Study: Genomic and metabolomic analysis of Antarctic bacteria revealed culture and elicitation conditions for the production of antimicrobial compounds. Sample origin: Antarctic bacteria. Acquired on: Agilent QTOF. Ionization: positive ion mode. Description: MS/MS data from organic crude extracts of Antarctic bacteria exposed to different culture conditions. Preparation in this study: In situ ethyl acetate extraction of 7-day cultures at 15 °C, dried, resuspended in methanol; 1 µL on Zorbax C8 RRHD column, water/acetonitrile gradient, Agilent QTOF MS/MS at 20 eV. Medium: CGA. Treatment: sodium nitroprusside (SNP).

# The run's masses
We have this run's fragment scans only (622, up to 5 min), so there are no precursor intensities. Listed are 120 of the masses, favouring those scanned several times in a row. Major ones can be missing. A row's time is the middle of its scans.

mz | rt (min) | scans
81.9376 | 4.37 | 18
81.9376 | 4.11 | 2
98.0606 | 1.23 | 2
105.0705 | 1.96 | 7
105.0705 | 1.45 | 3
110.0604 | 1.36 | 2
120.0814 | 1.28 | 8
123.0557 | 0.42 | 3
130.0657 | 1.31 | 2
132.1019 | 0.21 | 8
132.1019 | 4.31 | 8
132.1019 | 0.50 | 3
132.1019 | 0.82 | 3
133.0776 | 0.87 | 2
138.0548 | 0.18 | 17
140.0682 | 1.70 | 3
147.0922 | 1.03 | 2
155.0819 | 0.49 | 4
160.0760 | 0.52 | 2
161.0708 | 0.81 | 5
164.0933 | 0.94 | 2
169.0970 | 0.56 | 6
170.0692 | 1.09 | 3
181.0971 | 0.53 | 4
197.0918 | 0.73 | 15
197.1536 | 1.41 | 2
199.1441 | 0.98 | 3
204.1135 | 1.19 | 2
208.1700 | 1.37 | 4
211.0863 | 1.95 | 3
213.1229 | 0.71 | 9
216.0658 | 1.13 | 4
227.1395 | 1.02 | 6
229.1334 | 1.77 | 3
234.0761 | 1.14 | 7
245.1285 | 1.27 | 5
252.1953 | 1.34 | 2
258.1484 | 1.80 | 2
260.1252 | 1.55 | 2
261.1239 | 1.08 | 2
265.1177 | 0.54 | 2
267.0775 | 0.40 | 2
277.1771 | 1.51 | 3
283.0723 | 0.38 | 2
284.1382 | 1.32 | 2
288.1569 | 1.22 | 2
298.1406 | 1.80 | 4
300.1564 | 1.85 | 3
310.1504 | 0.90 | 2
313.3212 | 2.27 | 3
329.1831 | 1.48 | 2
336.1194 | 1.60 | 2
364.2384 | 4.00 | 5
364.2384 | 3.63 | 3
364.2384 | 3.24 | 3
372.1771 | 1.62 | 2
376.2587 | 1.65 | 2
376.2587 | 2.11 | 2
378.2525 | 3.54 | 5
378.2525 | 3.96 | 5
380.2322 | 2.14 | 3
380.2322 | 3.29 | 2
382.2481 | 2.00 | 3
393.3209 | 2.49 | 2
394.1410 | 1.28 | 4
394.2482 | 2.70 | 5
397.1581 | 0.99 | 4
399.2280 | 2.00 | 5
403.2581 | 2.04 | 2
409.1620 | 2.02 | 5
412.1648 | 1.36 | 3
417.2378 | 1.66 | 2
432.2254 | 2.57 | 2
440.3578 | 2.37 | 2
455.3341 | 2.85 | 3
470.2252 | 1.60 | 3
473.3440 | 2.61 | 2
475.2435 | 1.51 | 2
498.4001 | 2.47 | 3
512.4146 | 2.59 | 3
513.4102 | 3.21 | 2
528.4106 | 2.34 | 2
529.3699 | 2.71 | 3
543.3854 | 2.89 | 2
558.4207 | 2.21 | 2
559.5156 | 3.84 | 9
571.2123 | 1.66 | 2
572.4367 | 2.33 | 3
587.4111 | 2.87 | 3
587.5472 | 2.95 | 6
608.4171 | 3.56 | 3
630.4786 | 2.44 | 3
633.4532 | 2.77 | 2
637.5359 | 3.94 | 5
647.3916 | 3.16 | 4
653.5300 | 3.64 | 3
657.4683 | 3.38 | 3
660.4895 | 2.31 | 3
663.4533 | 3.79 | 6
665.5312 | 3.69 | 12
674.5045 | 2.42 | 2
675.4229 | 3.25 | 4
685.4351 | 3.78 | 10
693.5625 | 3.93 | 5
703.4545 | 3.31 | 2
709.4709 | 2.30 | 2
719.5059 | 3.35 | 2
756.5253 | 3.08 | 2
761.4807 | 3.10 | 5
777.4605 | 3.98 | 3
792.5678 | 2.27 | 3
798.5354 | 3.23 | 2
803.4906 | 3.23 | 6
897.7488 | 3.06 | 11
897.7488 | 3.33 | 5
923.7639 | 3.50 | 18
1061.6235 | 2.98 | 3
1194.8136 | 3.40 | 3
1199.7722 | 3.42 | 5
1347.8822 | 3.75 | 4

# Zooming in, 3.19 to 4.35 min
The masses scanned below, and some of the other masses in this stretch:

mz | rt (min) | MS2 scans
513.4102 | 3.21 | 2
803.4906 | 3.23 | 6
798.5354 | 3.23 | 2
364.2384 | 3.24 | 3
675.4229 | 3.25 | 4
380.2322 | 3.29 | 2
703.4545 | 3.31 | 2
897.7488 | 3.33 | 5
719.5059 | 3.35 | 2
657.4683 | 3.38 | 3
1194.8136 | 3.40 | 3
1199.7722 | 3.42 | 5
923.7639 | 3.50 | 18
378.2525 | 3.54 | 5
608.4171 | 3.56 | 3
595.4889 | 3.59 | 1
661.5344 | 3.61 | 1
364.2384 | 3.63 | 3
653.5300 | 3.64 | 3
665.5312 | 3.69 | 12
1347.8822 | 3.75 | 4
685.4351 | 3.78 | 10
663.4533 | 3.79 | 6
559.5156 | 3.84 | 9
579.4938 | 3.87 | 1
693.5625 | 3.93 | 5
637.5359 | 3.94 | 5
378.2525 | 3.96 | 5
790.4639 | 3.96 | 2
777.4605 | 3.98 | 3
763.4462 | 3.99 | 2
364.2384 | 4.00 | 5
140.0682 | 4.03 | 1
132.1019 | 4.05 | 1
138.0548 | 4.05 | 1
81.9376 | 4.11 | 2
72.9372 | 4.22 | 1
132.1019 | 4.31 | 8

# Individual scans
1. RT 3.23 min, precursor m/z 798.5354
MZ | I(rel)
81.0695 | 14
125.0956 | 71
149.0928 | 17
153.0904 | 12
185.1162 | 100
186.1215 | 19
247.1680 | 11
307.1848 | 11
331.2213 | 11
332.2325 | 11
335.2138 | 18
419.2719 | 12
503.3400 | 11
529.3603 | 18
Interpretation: Tentatively COC(=O)C(C)C1OC(CC2CC(OC)C(C)C3(O2)OC(C)(C2CCC(C)(C4OC(C5OC(O)(COC(C)=O)C(C)CC5C)CC4C)O2)CC3C)CCC1C or a related isomer (C43H72O12, [M+NH4]+). A better scan would help confirm this. (p = 0.51).
Peak assignments: m/z 81.0695 C6H9+; m/z 125.0956 C8H13O+; m/z 153.0904 C9H13O2+; m/z 185.1162 C10H17O3+; m/z 247.1680 C16H23O2+; m/z 419.2719 C32H35+; m/z 503.3400 C30H47O6+; m/z 529.3603 C25H53O11+
Candidates for C43H72O12 [M+NH4]+, with the chance of each: COC(=O)C(C)C1OC(CC2CC(OC)C(C)C3(O2)OC(C)(C2CCC(C)(C4OC(C5OC(O)(COC(C)=O)C(C)CC5C)CC4C)O2)CC3C)CCC1C: 28%; other: 72%

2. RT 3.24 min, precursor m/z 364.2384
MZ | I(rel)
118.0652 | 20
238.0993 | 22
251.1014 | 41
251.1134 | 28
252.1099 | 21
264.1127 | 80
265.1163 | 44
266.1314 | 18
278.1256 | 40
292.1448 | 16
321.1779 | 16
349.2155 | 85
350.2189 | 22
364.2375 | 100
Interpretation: Ion formula C23H30N3O+; adduct and structure open. A better scan would help confirm this. (p = 0.90).
Peak assignments: m/z 118.0652 C8H8N+; m/z 252.1099 C15H14N3O+; m/z 264.1127 C16H14N3O+; m/z 278.1256 C17H16N3O+ (loss of C6H14); m/z 292.1448 C18H18N3O+ (loss of C5H12); m/z 364.2375 precursor

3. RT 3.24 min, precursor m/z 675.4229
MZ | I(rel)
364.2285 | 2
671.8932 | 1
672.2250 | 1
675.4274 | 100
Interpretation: Best ion formula, uncertain: C40H60NaO7+. A better scan would help confirm this.

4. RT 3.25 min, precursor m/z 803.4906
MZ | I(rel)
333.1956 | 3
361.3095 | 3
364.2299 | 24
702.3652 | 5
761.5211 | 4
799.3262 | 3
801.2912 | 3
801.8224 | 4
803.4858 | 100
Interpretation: Elutes with scan 1, and the two masses fit one molecule, C43H72O12, as [M+NH4]+ there and [M+Na]+ here. The ion is then C43H72NaO12+.

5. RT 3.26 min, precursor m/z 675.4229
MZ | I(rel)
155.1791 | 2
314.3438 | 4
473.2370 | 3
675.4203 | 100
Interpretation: Best ion formula, uncertain: C40H60NaO7+. A better scan would help confirm this.

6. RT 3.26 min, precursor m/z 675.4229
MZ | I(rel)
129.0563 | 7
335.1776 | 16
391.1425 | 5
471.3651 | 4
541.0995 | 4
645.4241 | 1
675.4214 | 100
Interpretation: C40H60NaO7+; most likely C40H60O7 as [M+Na]+. No structure assigned. A better scan would help confirm this. (p = 0.71)

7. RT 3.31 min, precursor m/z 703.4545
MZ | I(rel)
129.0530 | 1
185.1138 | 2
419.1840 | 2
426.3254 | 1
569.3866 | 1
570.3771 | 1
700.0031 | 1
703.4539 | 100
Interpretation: C42H64NaO7+; most likely C42H64O7 as [M+Na]+. No structure assigned. A better scan would help confirm this. (p = 0.74).
Peak assignments: m/z 185.1138 C8H18NaO3+; m/z 419.1840 C24H28NaO5+; m/z 569.3866 C35H53O6+; m/z 703.4539 precursor
Candidates for C42H64O7 [M+Na]+, with the chance of each: CCCCCCCCCCCCCCCCCC(=O)OCC(O)C1OC(c2ccc(C)c(C)c2)OC2COC(c3ccc(C)c(C)c3)OC21: 35%; other: 65%

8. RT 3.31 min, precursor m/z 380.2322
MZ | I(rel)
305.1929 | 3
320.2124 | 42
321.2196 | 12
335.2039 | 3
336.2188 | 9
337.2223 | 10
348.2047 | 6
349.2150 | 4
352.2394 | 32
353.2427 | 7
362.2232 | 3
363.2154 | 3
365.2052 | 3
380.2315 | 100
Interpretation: C23H30N3O2+; most likely C23H29N3O2 as [M+H]+. No structure assigned. (p = 0.89).
Peak assignments: m/z 320.2124 C21H26N3+ (loss of C2H4O2); m/z 348.2047 C22H26N3O+ (loss of CH4O); m/z 352.2394 C22H30N3O+ (loss of CO); m/z 362.2232 C23H28N3O+ (loss of H2O); m/z 380.2315 precursor

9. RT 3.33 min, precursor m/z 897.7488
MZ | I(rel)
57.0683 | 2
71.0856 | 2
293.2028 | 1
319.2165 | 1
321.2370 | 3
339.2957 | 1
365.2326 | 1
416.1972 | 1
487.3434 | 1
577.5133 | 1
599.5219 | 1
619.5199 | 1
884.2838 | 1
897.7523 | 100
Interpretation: Low-mass fragments fit 71.0856 C5H11+, 57.0683 C4H9+.

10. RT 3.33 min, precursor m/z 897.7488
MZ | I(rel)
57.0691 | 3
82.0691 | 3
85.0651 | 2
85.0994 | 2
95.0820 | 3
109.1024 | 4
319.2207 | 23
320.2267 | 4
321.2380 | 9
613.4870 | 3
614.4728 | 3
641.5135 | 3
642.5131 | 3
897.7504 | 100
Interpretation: Best ion formula, uncertain: C55H102NaO7+. The call may need more than this one scan. (p = 0.64).
Peak assignments: m/z 57.0691 C4H9+; m/z 85.0651 C5H9O+; m/z 85.0994 C6H13+; m/z 109.1024 C8H13+; m/z 319.2207 C18H32NaO3+; m/z 321.2380 C18H34NaO3+; m/z 641.5135 C39H70NaO5+; m/z 897.7504 precursor

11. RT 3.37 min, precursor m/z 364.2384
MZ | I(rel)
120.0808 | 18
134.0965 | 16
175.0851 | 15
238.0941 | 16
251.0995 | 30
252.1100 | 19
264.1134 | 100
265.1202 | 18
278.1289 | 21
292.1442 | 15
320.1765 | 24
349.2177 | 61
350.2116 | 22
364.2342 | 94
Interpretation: Best ion formula, uncertain: C23H30N3O+. (p = 0.82).
Peak assignments: m/z 120.0808 C8H10N+; m/z 134.0965 C9H12N+; m/z 175.0851 C10H11N2O+; m/z 252.1100 C15H14N3O+; m/z 264.1134 C16H14N3O+; m/z 278.1289 C17H16N3O+ (loss of C6H14); m/z 292.1442 C18H18N3O+ (loss of C5H12); m/z 320.1765 C20H22N3O+ (loss of C3H8); m/z 364.2342 precursor

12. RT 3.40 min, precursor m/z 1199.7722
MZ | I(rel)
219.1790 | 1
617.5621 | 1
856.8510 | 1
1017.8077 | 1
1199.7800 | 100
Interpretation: Best ion formula, uncertain: C73H108NaO12+. A better scan would help confirm this.

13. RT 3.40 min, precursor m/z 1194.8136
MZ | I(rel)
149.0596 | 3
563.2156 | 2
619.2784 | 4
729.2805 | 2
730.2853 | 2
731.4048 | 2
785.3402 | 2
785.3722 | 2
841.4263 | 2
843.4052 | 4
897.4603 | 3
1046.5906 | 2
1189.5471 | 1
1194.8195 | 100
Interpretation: Best ion formula, uncertain: C73H112NO12+. Another ion of the same compound would help confirm this.

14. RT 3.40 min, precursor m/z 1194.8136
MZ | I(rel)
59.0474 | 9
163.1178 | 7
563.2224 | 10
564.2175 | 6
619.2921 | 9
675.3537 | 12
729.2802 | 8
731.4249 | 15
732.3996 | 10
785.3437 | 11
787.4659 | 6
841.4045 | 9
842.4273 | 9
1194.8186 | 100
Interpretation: Best ion formula, uncertain: C73H112NO12+. Another ion of the same compound would help confirm this. (p = 0.64).
Peak assignments: m/z 59.0474 C3H7O+; m/z 675.3537 C40H51O9+; m/z 731.4249 C48H59O6+; m/z 785.3437 C45H53O12+; m/z 787.4659 C44H67O12+; m/z 1194.8186 precursor

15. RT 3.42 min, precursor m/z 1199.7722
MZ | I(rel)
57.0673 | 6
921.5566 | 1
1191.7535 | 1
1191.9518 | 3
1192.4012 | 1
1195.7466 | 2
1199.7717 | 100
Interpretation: Ion formula C73H108NaO12+; adduct and structure open. A better scan would help confirm this.

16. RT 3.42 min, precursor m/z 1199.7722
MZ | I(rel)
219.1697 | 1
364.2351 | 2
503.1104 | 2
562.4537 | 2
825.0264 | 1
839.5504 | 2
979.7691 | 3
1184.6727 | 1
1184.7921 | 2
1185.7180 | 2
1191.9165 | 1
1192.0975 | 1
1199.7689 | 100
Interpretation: Best ion formula, uncertain: C73H108NaO12+. A better scan would help confirm this.

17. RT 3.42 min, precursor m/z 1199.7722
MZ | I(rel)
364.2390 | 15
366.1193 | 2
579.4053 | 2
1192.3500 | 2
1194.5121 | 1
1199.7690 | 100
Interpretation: Tentatively Antioxidant 1010, CC(C)(C)c1cc(CCC(=O)OCC(COC(=O)CCc2cc(C(C)(C)C)c(O)c(C(C)(C)C)c2)(COC(=O)CCc2cc(C(C)(C)C)c(O)c(C(C)(C)C)c2)COC(=O)CCc2cc(C(C)(C)C)c(O)c(C(C)(C)C)c2)cc(C(C)(C)C)c1O (C73H108O12, [M+Na]+). A better scan would help confirm this. (p = 0.64).
Candidates for C73H108O12 [M+Na]+, with the chance of each: Antioxidant 1010, CC(C)(C)c1cc(CCC(=O)OCC(COC(=O)CCc2cc(C(C)(C)C)c(O)c(C(C)(C)C)c2)(COC(=O)CCc2cc(C(C)(C)C)c(O)c(C(C)(C)C)c2)COC(=O)CCc2cc(C(C)(C)C)c(O)c(C(C)(C)C)c2)cc(C(C)(C)C)c1O: 64%; other: 36%

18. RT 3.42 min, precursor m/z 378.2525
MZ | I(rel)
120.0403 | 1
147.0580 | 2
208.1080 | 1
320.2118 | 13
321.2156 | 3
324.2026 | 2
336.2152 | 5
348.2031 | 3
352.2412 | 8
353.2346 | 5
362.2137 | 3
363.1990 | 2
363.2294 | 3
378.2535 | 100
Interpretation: Best ion formula, uncertain: C24H32N3O+. A better scan would help confirm this.

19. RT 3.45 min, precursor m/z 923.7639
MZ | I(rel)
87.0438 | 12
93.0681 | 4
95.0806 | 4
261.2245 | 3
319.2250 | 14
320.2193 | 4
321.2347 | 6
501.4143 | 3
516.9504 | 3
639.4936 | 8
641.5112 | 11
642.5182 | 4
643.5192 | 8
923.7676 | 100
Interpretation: Low-mass fragments fit 87.0438 C4H7O2+.

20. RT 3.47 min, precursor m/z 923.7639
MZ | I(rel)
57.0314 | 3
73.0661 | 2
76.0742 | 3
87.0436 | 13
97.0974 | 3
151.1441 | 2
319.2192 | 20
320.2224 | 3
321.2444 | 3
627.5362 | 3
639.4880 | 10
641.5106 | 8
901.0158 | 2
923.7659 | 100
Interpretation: Low-mass fragments fit 87.0436 C4H7O2+, 76.0742 C3H10NO+, 73.0661 C4H9O+.

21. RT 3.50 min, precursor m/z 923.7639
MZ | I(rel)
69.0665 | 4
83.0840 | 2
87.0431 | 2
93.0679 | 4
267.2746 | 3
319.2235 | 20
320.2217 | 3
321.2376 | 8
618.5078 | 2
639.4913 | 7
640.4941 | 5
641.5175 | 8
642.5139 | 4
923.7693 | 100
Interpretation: Low-mass fragments fit 87.0431 C4H7O2+, 83.0840 C6H11+.

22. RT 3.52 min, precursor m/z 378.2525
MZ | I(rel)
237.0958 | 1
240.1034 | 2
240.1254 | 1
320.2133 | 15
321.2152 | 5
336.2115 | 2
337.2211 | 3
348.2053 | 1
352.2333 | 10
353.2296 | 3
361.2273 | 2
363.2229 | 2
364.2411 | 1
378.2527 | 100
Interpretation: Best ion formula, uncertain: C24H32N3O+. A better scan would help confirm this.

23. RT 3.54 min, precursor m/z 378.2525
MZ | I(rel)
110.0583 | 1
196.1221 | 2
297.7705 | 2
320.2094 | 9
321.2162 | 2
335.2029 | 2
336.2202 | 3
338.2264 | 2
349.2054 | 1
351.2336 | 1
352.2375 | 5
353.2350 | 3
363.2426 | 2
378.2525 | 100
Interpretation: Best ion formula, uncertain: C24H32N3O+. A better scan would help confirm this. (p = 0.82).
Peak assignments: m/z 110.0583 C6H8NO+; m/z 320.2094 C21H26N3+ (loss of C3H6O); m/z 352.2375 C22H30N3O+ (loss of C2H2); m/z 378.2525 precursor
Candidates for C24H31N3O [M+H]+, with the chance of each: CCCCCCC1CCCC2=NC(=Cc3[nH]c(-c4ccc[nH]4)cc3OC)C=C21: 11%; other: 89%

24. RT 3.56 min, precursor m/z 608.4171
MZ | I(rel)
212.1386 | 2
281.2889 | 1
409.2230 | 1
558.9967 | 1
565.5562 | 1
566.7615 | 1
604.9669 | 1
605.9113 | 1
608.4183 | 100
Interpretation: Best ion formula, uncertain: C36H60NNaO3P+. Another ion of the same compound would help confirm this.

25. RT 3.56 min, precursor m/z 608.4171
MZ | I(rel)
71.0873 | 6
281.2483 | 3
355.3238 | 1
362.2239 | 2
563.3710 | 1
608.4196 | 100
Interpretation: Best ion formula, uncertain: C36H60NNaO3P+. Another ion of the same compound would help confirm this.

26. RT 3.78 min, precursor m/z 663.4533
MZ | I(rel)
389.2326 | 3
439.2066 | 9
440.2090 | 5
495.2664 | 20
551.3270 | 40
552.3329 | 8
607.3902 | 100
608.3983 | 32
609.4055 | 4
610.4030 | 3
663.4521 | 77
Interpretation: Level 3: C42H63O4P | [M+H]+ | Tris(2,4-di-tert-butylphenyl)phosphate or isomer | CC(C)(C)c1ccc(OP(=O)(Oc2ccc(C(C)(C)C)cc2C(C)(C)C)Oc2ccc(C(C)(C)C)cc2C(C)(C)C)c(C(C)(C)C)c1.
Peak assignments: m/z 495.2664 C30H40O4P+; m/z 551.3270 C34H48O4P+; m/z 607.3902 C38H56O4P+ (loss of C4H8); m/z 663.4521 precursor

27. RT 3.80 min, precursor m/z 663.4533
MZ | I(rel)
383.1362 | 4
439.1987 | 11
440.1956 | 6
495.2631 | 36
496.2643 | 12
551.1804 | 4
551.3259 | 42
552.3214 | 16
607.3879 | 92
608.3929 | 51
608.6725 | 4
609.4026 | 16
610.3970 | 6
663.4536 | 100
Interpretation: Formula C42H63O4P, ion [M+H]+. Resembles Tris(2,4-di-tert-butylphenyl)phosphate (CC(C)(C)c1ccc(OP(=O)(Oc2ccc(C(C)(C)C)cc2C(C)(C)C)Oc2ccc(C(C)(C)C)cc2C(C)(C)C)c(C(C)(C)C)c1) but not peak for peak; possibly an isomer. Class: Organic phosphoric acids and derivatives.
Peak assignments: m/z 383.1362 C22H24O4P+; m/z 495.2631 C30H40O4P+; m/z 551.3259 C34H48O4P+; m/z 607.3879 C38H56O4P+ (loss of C4H8); m/z 609.4026 C38H58O4P+ (loss of C4H6); m/z 663.4536 precursor

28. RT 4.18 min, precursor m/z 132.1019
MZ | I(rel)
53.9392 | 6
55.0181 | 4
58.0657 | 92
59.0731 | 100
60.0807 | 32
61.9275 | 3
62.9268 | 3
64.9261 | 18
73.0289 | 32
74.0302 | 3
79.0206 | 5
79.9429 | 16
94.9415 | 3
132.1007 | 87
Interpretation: Ion formula C6H14NO2+; adduct and structure open. (p = 1.00). Class: Organonitrogen compounds.
Peak assignments: m/z 58.0657 C3H8N+ (loss of C3H6O2); m/z 60.0807 C3H10N+ (loss of C3H4O2); m/z 73.0289 C3H5O2+ (loss of C3H9N); m/z 132.1007 precursor
Candidates for C6H13NO2 [M+H]+, with the chance of each: Beta-alanine betaine, C[N+](C)(C)CCC(=O)[O-]: 52%; other: 48%

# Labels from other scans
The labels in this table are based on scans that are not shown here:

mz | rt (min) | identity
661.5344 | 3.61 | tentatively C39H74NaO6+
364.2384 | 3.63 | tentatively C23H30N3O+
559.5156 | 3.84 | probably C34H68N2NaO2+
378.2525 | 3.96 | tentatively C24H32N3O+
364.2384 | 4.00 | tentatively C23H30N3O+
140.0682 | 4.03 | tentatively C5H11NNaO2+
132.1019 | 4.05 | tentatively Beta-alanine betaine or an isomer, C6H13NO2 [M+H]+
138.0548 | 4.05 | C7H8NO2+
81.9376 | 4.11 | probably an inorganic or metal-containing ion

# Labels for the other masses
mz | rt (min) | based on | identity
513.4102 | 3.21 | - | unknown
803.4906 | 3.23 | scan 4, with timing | probably [M+Na]+ of the molecule that gives 798.5354 (C43H72O12)
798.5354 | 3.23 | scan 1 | tentatively COC(=O)C(C)C1OC(CC2CC(OC)C(C)C3(O2)OC(C)(C2CCC(C)(C4OC(C5OC(O)(COC(C)=O)C(C)CC5C)CC4C)O2)CC3C)CCC1C or an isomer, C43H72O12 [M+NH4]+
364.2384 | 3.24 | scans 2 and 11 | probably C23H30N3O+
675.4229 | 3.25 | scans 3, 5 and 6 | probably C40H60O7 [M+Na]+
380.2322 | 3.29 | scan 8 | probably C23H29N3O2 [M+H]+
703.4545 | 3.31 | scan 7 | probably C42H64O7 [M+Na]+
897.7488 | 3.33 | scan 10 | tentatively C55H102NaO7+
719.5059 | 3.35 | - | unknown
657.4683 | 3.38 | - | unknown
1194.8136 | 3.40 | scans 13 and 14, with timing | probably [M+NH4]+ of the molecule that gives 1199.7722 (tentatively Antioxidant 1010), usually a lab contaminant
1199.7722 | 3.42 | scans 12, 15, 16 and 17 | tentatively Antioxidant 1010, C73H108O12 [M+Na]+, usually a lab contaminant
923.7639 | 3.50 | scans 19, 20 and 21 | unknown
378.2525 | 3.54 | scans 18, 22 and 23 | tentatively C24H32N3O+
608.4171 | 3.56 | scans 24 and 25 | tentatively C36H60NNaO3P+
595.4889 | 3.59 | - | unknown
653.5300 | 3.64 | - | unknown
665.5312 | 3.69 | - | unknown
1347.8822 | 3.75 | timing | probably [2M+Na]+ of the molecule that gives 663.4533 (tentatively Tris(2,4-di-tert-butylphenyl)phosphate or an isomer), usually a lab contaminant
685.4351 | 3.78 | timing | probably [M+Na]+ of the molecule that gives 663.4533 (tentatively Tris(2,4-di-tert-butylphenyl)phosphate or an isomer), usually a lab contaminant
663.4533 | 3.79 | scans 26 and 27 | tentatively Tris(2,4-di-tert-butylphenyl)phosphate or an isomer, C42H63O4P [M+H]+, usually a lab contaminant
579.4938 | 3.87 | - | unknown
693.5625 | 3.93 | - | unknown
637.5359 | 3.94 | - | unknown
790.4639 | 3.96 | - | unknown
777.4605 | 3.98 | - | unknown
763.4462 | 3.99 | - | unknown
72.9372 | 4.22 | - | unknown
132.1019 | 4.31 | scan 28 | C6H14NO2+

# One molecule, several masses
- At 3.23 min, 2 masses probably come from one molecule, tentatively COC(=O)C(C)C1OC(CC2CC(OC)C(C)C3(O2)OC(C)(C2CCC(C)(C4OC(C5OC(O)(COC(C)=O)C(C)CC5C)CC4C)O2)CC3C)CCC1C or an isomer (C43H72O12): 798.5354 [M+NH4]+ and 803.4906 [M+Na]+.
- At 3.42 min, 2 masses probably come from one molecule, tentatively Antioxidant 1010 (C73H108O12), usually a lab contaminant: 1199.7722 [M+Na]+ and 1194.8136 [M+NH4]+.
- At 3.79 min, 3 masses probably come from one molecule, tentatively Tris(2,4-di-tert-butylphenyl)phosphate or an isomer (C42H63O4P), usually a lab contaminant: 663.4533 [M+H]+, 685.4351 [M+Na]+ and 1347.8822 [2M+Na]+.